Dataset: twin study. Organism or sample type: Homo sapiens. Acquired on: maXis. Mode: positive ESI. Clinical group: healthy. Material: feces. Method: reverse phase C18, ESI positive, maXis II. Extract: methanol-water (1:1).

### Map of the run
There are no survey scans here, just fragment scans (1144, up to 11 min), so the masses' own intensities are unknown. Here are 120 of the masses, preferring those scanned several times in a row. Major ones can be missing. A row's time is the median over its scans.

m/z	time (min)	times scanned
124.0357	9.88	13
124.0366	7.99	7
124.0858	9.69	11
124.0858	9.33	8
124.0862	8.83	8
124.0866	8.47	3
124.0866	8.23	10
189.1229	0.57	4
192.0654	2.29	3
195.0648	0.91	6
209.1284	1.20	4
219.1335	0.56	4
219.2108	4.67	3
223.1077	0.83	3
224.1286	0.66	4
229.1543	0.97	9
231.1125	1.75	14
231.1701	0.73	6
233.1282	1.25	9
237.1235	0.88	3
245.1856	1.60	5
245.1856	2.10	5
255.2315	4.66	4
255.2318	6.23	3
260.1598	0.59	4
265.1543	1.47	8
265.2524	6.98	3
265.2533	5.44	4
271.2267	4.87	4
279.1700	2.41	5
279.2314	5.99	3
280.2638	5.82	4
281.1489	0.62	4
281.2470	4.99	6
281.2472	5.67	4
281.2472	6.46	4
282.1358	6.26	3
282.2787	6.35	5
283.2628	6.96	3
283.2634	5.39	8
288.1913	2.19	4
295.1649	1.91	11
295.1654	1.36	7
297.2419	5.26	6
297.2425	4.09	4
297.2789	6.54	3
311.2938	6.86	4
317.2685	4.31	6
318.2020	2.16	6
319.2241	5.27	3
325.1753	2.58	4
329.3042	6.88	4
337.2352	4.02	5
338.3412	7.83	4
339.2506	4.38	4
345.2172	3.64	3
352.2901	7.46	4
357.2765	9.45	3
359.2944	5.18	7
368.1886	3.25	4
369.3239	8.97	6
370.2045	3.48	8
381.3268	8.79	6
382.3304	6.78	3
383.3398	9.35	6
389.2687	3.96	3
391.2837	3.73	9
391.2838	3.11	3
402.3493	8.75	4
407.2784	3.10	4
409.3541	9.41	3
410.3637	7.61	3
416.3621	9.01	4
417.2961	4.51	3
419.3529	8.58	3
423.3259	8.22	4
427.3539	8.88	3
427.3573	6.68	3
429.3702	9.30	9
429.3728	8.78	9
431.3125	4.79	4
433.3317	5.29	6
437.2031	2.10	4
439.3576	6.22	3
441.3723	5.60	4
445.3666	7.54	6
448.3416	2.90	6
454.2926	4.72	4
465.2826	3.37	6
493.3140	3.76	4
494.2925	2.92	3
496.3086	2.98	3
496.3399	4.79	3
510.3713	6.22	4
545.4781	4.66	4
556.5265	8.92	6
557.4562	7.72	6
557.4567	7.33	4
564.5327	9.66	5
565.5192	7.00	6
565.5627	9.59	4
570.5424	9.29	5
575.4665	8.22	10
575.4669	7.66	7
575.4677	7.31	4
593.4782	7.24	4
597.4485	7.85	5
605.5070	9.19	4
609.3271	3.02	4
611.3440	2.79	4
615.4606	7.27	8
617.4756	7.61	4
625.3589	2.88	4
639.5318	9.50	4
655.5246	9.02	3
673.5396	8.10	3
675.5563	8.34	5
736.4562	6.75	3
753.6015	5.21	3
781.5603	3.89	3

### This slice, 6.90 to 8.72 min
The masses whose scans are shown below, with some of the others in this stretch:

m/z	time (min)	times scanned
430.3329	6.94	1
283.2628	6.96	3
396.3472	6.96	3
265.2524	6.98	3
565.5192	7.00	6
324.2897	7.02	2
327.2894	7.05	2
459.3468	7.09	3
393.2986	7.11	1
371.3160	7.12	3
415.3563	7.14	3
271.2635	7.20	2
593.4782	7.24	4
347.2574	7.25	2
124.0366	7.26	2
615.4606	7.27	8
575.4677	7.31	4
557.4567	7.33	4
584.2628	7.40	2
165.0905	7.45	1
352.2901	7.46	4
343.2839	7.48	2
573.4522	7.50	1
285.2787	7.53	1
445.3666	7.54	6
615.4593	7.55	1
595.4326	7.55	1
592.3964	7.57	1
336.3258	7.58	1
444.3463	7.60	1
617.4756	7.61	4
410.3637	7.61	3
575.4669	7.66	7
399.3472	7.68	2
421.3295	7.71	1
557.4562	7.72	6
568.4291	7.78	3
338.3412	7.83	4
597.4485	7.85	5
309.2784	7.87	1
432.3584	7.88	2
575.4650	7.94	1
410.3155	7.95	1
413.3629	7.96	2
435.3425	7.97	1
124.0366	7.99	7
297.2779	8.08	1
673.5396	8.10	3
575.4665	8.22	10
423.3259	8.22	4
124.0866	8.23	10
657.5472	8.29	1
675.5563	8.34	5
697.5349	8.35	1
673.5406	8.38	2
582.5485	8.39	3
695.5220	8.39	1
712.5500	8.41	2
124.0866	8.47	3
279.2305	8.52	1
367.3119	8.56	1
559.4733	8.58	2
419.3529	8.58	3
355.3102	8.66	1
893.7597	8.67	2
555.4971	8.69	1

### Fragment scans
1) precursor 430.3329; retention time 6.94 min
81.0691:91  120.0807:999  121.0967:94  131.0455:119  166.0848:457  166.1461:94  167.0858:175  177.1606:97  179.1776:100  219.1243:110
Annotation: Composition C27H44NO3+; not identified further. (p = 0.96).
Peak assignments:
  81.0691 = C6H9+
  120.0807 = C8H10N+
  166.0848 = C9H12NO2+
  219.1243 = C13H17NO2+•

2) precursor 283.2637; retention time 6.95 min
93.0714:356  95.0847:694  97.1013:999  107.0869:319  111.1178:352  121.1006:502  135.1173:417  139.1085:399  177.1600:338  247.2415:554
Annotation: Composition C18H35O2+; not identified further. Possibly formed in the source. (p = 1.00).
Peak assignments:
  95.0847 = C7H11+
  97.1013 = C7H13+
  121.1006 = C9H13+
  135.1173 = C10H15+
  247.2415 = C18H31+

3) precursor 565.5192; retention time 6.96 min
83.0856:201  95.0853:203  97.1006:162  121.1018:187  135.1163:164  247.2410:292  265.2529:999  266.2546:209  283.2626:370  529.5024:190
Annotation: Composition C36H69O4+; not identified further. (p = 1.00). Likely class: Fatty Acyls.
Peak assignments:
  83.0856 = C6H11+
  95.0853 = C7H11+
  97.1006 = C7H13+
  121.1018 = C9H13+
  135.1163 = C10H15+
  247.2410 = C18H31+
  265.2529 = C18H33O+
  283.2626 = C18H35O2+

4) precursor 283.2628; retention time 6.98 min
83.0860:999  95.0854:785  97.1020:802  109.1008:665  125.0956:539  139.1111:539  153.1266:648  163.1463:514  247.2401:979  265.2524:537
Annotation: Composition C18H35O2+; not identified further. Possibly formed in the source. (p = 1.00).
Peak assignments:
  83.0860 = C6H11+
  95.0854 = C7H11+
  97.1020 = C7H13+
  109.1008 = C8H13+
  125.0956 = C8H13O+
  139.1111 = C9H15O+
  153.1266 = C10H17O+
  247.2401 = C18H31+
  265.2524 = C18H33O+

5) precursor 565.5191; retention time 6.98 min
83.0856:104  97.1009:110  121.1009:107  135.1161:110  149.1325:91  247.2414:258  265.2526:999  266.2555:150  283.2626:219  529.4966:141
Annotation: Composition C36H69O4+; not identified further. (p = 1.00). Likely class: Fatty Acyls.
Peak assignments:
  83.0856 = C6H11+
  97.1009 = C7H13+
  121.1009 = C9H13+
  135.1161 = C10H15+
  149.1325 = C11H17+
  247.2414 = C18H31+
  265.2526 = C18H33O+
  283.2626 = C18H35O2+
  529.4966 = C36H65O2+

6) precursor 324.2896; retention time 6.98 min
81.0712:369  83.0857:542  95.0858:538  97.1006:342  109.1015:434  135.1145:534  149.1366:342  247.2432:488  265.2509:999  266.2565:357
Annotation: Composition C20H38NO2+; not identified further. (p = 0.98).
Peak assignments:
  83.0857 = C6H11+
  95.0858 = C7H11+
  97.1006 = C7H13+
  109.1015 = C8H13+
  247.2432 = C18H31+
  265.2509 = C18H33O+

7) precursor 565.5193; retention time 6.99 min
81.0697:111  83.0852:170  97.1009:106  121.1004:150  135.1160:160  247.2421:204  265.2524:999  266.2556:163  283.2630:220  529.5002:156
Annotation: Composition C36H69O4+; not identified further. (p = 1.00). Likely class: Fatty Acyls.
Peak assignments:
  81.0697 = C6H9+
  83.0852 = C6H11+
  97.1009 = C7H13+
  121.1004 = C9H13+
  135.1160 = C10H15+
  247.2421 = C18H31+
  265.2524 = C18H33O+
  283.2630 = C18H35O2+
  529.5002 = C36H65O2+

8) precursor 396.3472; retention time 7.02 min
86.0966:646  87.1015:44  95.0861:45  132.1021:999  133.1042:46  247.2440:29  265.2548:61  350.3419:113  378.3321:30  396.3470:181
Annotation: Lipid FA 18:1 amide of leucine (C24H45NO3, [M+H]+), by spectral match. The chain is known only by its carbons and double bonds.
Peak assignments:
  86.0966 = C5H12N+
  95.0861 = C7H11+
  132.1021 = C6H14NO2+
  350.3419 = C23H44NO+
  396.3470 = C24H46NO3+ precursor

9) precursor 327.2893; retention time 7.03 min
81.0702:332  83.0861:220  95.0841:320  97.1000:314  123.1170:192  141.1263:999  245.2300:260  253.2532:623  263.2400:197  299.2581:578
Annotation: Likely formula C20H38O3 ([M+H]+, ion C20H39O3+). (p = 0.95).
Candidates for C20H38O3 [M+H]+, with the chance of each:
  ethyl 10-oxooctadecanoate, CCCCCCCCC(=O)CCCCCCCCC(=O)OCC: 25%
  other: 75%
Peak assignments:
  81.0702 = C6H9+
  83.0861 = C6H11+
  97.1000 = C7H13+
  123.1170 = C9H15+
  141.1263 = C9H17O+
  253.2532 = C17H33O+
  299.2581 = C18H35O3+

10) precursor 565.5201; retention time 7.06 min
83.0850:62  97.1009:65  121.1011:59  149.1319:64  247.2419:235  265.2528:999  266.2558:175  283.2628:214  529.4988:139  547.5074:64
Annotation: Composition C36H69O4+; not identified further. (p = 1.00). Likely class: Fatty Acyls.
Peak assignments:
  83.0850 = C6H11+
  97.1009 = C7H13+
  121.1011 = C9H13+
  149.1319 = C11H17+
  247.2419 = C18H31+
  265.2528 = C18H33O+
  283.2628 = C18H35O2+
  529.4988 = C36H65O2+
  547.5074 = C36H67O3+

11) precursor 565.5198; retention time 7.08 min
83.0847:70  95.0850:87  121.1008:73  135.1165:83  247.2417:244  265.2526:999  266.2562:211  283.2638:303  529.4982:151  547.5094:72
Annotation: Composition C36H69O4+; not identified further. (p = 1.00). Likely class: Fatty Acyls.
Peak assignments:
  83.0847 = C6H11+
  95.0850 = C7H11+
  121.1008 = C9H13+
  135.1165 = C10H15+
  247.2417 = C18H31+
  265.2526 = C18H33O+
  283.2638 = C18H35O2+
  529.4982 = C36H65O2+
  547.5094 = C36H67O3+

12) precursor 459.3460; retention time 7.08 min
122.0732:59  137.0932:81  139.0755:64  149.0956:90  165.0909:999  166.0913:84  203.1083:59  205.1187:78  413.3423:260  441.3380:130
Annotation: Composition C29H47O4+; not identified further. (p = 0.99). Likely class: Prenol lipids.
Peak assignments:
  139.0755 = C8H11O2+
  149.0956 = C10H13O+
  165.0909 = C10H13O2+
  413.3423 = C28H45O2+
  441.3380 = C29H45O3+

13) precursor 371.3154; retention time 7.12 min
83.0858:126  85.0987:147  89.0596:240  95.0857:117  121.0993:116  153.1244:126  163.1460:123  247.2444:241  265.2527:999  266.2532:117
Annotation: Tentative composition C22H43O4+. This scan alone may not settle the call. (p = 0.89).
Peak assignments:
  83.0858 = C6H11+
  95.0857 = C7H11+
  265.2527 = C18H33O+

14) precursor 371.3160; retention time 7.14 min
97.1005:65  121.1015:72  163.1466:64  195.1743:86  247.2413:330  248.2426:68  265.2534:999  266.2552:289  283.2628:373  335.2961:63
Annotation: Likely formula C22H42O4 ([M+H]+, ion C22H43O4+). (p = 0.97). Likely class: Fatty Acyls.
Candidates for C22H42O4 [M+H]+, with the chance of each:
  12-butanoyloxyoctadecanoic acid, CCCCCCC(CCCCCCCCCCC(=O)O)OC(=O)CCC: 9%
  9-butanoyloxyoctadecanoic acid, CCCCCCCCCC(CCCCCCCC(=O)O)OC(=O)CCC: 6%
  other: 85%
Peak assignments:
  97.1005 = C7H13+
  121.1015 = C9H13+
  195.1743 = C13H23O+
  265.2534 = C18H33O+
  283.2628 = C18H35O2+

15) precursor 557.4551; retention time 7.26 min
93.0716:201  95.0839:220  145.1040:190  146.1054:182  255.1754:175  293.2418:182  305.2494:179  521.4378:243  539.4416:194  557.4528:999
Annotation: Tentative composition C36H61O4+.

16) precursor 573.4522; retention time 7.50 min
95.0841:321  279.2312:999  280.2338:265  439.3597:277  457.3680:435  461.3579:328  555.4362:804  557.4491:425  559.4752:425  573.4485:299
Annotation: Tentative composition C36H61O5+.

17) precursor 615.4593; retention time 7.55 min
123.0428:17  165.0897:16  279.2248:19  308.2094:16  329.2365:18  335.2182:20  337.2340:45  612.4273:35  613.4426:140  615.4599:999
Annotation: Tentative composition C38H63O6+. This scan alone may not settle the call.

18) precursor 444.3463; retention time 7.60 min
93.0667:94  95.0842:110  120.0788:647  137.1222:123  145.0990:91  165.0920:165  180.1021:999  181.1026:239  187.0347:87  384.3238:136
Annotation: Likely formula C28H45NO3 ([M+H]+, ion C28H46NO3+). (p = 0.99). Likely class: Carboxylic acids and derivatives.
Peak assignments:
  180.1021 = C10H14NO2+
  384.3238 = C26H42NO+

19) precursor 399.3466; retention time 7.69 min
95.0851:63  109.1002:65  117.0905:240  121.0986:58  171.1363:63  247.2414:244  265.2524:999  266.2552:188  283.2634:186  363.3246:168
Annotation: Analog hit: MG 18:1 | [M+H]+ | delta +42.0470 | +C3H6. Ion C24H47O4+, neutral C24H46O4. The formula is firmer than the structure.
Peak assignments:
  95.0851 = C7H11+
  109.1002 = C8H13+
  117.0905 = C6H13O2+
  265.2524 = C18H33O+
  283.2634 = C18H35O2+

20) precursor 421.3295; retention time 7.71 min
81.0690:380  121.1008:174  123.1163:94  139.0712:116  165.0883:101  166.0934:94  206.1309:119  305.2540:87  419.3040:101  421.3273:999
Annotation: Appears at about the same time as scan 19, and the two masses fit one molecule, C24H46O4, as [M+H]+ there and [M+Na]+ here. From this scan alone: Small ions: 123.1163 C9H15+, 121.1008 C9H13+, 81.0690 C6H9+. No formula scored well. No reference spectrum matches.

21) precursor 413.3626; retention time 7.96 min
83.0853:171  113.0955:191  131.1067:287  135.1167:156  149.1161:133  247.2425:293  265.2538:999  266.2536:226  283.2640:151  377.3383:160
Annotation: Tentative composition C25H49O4+.
Peak assignments:
  83.0853 = C6H11+
  113.0955 = C7H13O+
  131.1067 = C7H15O2+
  135.1167 = C10H15+
  149.1161 = C7H17O3+
  265.2538 = C18H33O+
  283.2640 = C18H35O2+
  377.3383 = C25H45O2+

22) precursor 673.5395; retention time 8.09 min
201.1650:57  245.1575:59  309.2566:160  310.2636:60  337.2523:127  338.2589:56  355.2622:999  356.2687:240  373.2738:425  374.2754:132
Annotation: Likely formula C42H72O6 ([M+H]+, ion C42H73O6+). (p = 0.92).
Candidates for C42H72O6 [M+H]+, with the chance of each:
  CCCCCCC(O)CCCCCCCCCCC(=O)OC1CCC2(C)C(CCC3C2CC(=O)C2(C)C(C(C)CCC(=O)O)CCC32)C1 (in silico): 9%
  CCCCCCCCC=CCCCCCCCC(=O)OC1CCC2(C)C(C1)CC(O)C1C2CC(O)C2(C)C(C(C)CCC(=O)O)CCC12: 7%
  other: 84%
Peak assignments:
  309.2566 = C23H33+
  337.2523 = C24H33O+
  355.2622 = C24H35O2+
  356.2687 = C24H36O2+•
  373.2738 = C24H37O3+

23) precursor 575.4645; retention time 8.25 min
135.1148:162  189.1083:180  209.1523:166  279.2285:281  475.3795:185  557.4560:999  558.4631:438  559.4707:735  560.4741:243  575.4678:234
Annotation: Tentative composition C36H63O5+.

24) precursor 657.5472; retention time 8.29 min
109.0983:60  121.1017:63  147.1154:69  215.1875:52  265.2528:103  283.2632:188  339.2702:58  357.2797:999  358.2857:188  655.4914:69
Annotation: Likely formula C42H72O5 ([M+H]+, ion C42H73O5+). This scan alone may not settle the call. (p = 0.76).
Candidates for C42H72O5 [M+H]+, with the chance of each:
  CCCCCCCCC=CCCCCCCCC(=O)OC1CCC2(C)C(C1)CC(O)C1C2CCC2(C)C(C(C)CCC(=O)O)CCC12 (in silico): 10%
  CCCCCCCCC=CCCCCCCCC(=O)OC1CC2CC(O)CCC2(C)C2CCC3(C)C(C(C)CCC(=O)O)CCC3C12: 3%
  CCCCCCCCC=CCCCCCCCC(=O)OC1CCC2(C)C(CCC3C2CC(O)C2(C)C(C(C)CCC(=O)O)CCC32)C1: 3%
  other: 84%
Peak assignments:
  121.1017 = C9H13+
  265.2528 = C18H33O+
  283.2632 = C18H35O2+
  357.2797 = C24H37O2+

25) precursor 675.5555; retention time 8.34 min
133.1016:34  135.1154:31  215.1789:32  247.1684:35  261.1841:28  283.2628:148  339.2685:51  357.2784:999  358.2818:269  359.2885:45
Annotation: Composition C42H75O6+; not identified further. (p = 0.90). Likely class: Steroids and steroid derivatives.
Peak assignments:
  283.2628 = C18H35O2+
  339.2685 = C24H35O+
  357.2784 = C24H37O2+

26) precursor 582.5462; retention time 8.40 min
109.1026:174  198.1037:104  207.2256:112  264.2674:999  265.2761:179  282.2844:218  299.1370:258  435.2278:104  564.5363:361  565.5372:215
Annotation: Tentatively the lipid Cer 36:1;O3 (C36H71NO4, [M+H]+). (p = 0.58).
Peak assignments:
  264.2674 = C18H34N+
  564.5363 = C36H70NO3+

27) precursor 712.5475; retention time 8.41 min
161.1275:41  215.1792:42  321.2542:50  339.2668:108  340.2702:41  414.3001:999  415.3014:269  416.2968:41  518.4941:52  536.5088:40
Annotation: Tentatively CCCCCC=CCC=CCCCCCCCC(=O)OC1CCC2(C)C(CCC3C2CC(O)C2(C)C(C(C)CCC(=O)NCC(=O)O)CCC32)C1 or a related isomer (C44H73NO6, [M+H]+). (p = 0.51). Likely class: Steroids and steroid derivatives. This scan alone may not settle the call.
Candidates for C44H73NO6 [M+H]+, with the chance of each:
  CCCCCC=CCC=CCCCCCCCC(=O)OC1CCC2(C)C(CCC3C2CC(O)C2(C)C(C(C)CCC(=O)NCC(=O)O)CCC32)C1: 35%
  CCCCCC=CCC=CCCCCCCCC(=O)OC1CCC2(C)C(C1)CC(O)C1C2CCC2(C)C(C(C)CCC(=O)NCC(=O)O)CCC12 (in silico): 3%
  other: 62%
Peak assignments:
  215.1792 = C16H23+
  339.2668 = C24H35O+
  414.3001 = C26H40NO3+
  518.4941 = C34H64NO2+

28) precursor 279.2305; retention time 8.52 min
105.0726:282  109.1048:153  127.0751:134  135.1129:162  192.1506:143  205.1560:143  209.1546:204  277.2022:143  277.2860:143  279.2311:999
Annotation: Tentative composition C18H31O2+.

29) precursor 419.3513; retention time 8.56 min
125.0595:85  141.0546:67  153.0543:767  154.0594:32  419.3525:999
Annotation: Likely formula C27H46O3 ([M+H]+, ion C27H47O3+). (p = 0.90).
Candidates for C27H46O3 [M+H]+, with the chance of each:
  CCCCCCCCCCCCCCCCCCCCC1=CC(=O)C=C(OC)C1=O (in silico): 8%
  COc1c(O)cc(O)cc1CCC(C)CCCC(C)CCCC(C)CCC=C(C)C: 4%
  other: 88%
Peak assignments:
  125.0595 = C7H9O2+
  141.0546 = C7H9O3+
  153.0543 = C8H9O3+
  419.3525 = C27H47O3+ precursor

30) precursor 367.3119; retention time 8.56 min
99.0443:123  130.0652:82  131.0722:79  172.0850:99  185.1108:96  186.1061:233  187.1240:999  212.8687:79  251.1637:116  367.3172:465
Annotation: Small ions: 130.0652 C9H8N+, 99.0443 C5H7O2+. No formula scored well. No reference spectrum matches.

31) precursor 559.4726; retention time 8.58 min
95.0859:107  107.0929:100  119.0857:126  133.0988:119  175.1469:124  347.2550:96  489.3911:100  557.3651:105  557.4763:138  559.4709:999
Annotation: Tentative composition C36H63O4+. This scan alone may not settle the call.

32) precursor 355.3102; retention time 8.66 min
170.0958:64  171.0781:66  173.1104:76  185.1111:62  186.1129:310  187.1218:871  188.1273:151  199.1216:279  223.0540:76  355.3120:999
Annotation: Tentative composition C24H39N2+. This scan alone may not settle the call. (p = 0.78).
Peak assignments:
  170.0958 = C12H12N+
  187.1218 = C12H15N2+
  199.1216 = C13H15N2+
  355.3120 = C24H39N2+ precursor

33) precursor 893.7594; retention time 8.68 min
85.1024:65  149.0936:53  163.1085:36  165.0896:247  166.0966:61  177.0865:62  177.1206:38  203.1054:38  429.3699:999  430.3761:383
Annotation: Tentative composition C58H101O6+. This scan alone may not settle the call. (p = 0.71).
Peak assignments:
  165.0896 = C10H13O2+
  429.3699 = C29H49O2+

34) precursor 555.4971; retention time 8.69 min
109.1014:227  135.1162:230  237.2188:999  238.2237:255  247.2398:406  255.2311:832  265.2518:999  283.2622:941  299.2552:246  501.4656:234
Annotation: Losses from the precursor: 3 H2O to 501.4656. Small ions: 135.1162 C10H15+, 109.1014 C8H13+. No formula scored well. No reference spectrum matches.

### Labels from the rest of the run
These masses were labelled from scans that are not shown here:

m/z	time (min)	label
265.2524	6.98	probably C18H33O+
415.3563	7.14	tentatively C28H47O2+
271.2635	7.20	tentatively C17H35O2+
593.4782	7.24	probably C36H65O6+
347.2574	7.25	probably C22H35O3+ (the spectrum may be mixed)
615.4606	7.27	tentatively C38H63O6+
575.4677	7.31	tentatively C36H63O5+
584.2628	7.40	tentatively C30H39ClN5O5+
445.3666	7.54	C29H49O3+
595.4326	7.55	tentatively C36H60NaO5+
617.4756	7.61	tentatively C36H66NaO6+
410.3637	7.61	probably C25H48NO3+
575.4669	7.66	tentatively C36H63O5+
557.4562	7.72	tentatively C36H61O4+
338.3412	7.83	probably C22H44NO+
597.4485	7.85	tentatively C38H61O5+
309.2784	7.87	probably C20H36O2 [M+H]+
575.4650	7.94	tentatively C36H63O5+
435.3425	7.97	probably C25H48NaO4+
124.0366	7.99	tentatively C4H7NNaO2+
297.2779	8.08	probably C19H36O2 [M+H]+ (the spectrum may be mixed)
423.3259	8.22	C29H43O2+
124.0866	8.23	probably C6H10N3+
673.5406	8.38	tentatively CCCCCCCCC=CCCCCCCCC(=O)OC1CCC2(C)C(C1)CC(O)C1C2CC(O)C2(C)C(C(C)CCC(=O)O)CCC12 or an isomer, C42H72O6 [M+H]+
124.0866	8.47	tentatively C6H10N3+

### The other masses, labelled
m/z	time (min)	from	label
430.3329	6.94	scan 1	C27H44NO3+
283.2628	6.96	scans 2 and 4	C18H35O2+
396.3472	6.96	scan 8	putatively FA 18:1 amide of leucine, C24H45NO3 [M+H]+
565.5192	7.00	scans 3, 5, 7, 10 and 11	C36H69O4+
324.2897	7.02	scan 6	C20H38NO2+
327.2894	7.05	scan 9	probably C20H38O3 [M+H]+
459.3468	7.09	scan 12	C29H47O4+
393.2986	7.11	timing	probably [M+Na]+ of the molecule that gives 371.3160 (C22H42O4)
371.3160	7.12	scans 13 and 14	probably C22H42O4 [M+H]+
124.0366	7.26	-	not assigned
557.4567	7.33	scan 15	tentatively C36H61O4+
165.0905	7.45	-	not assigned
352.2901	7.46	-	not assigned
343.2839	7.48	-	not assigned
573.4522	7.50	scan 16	tentatively C36H61O5+
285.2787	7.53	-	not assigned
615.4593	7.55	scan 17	tentatively C38H63O6+
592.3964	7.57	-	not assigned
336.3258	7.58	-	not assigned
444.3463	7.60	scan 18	probably C28H45NO3 [M+H]+
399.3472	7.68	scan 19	probably C24H46O4 [M+H]+
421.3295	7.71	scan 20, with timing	probably [M+Na]+ of the molecule that gives 399.3472 (C24H46O4)
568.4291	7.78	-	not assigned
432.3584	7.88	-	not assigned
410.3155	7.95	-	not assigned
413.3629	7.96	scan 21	tentatively C25H49O4+
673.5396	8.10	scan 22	probably C42H72O6 [M+H]+
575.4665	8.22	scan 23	tentatively C36H63O5+
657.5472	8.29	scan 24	probably C42H72O5 [M+H]+
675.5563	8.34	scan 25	C42H75O6+
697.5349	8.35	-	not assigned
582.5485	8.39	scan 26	tentatively Cer 36:1;O3, C36H71NO4 [M+H]+
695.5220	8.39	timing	probably [M+Na]+ of the molecule that gives 673.5406 (C42H72O6)
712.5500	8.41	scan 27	tentatively CCCCCC=CCC=CCCCCCCCC(=O)OC1CCC2(C)C(CCC3C2CC(O)C2(C)C(C(C)CCC(=O)NCC(=O)O)CCC32)C1 or an isomer, C44H73NO6 [M+H]+
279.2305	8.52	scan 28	tentatively C18H31O2+
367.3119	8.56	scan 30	not assigned
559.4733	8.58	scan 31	tentatively C36H63O4+
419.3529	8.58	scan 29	probably C27H46O3 [M+H]+
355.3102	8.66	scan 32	tentatively C24H39N2+
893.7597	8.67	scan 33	tentatively C58H101O6+
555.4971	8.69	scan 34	not assigned

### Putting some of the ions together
- At 7.12 min, 2 masses probably come from one molecule, C22H42O4: 371.3160 [M+H]+ and 393.2986 [M+Na]+.
- At 7.68 min, 2 masses probably come from one molecule, C24H46O4: 399.3472 [M+H]+ and 421.3295 [M+Na]+.
- At 8.38 min, 2 masses probably come from one molecule, tentatively CCCCCCCCC=CCCCCCCCC(=O)OC1CCC2(C)C(C1)CC(O)C1C2CC(O)C2(C)C(C(C)CCC(=O)O)CCC12 or an isomer (C42H72O6): 673.5406 [M+H]+ and 695.5220 [M+Na]+.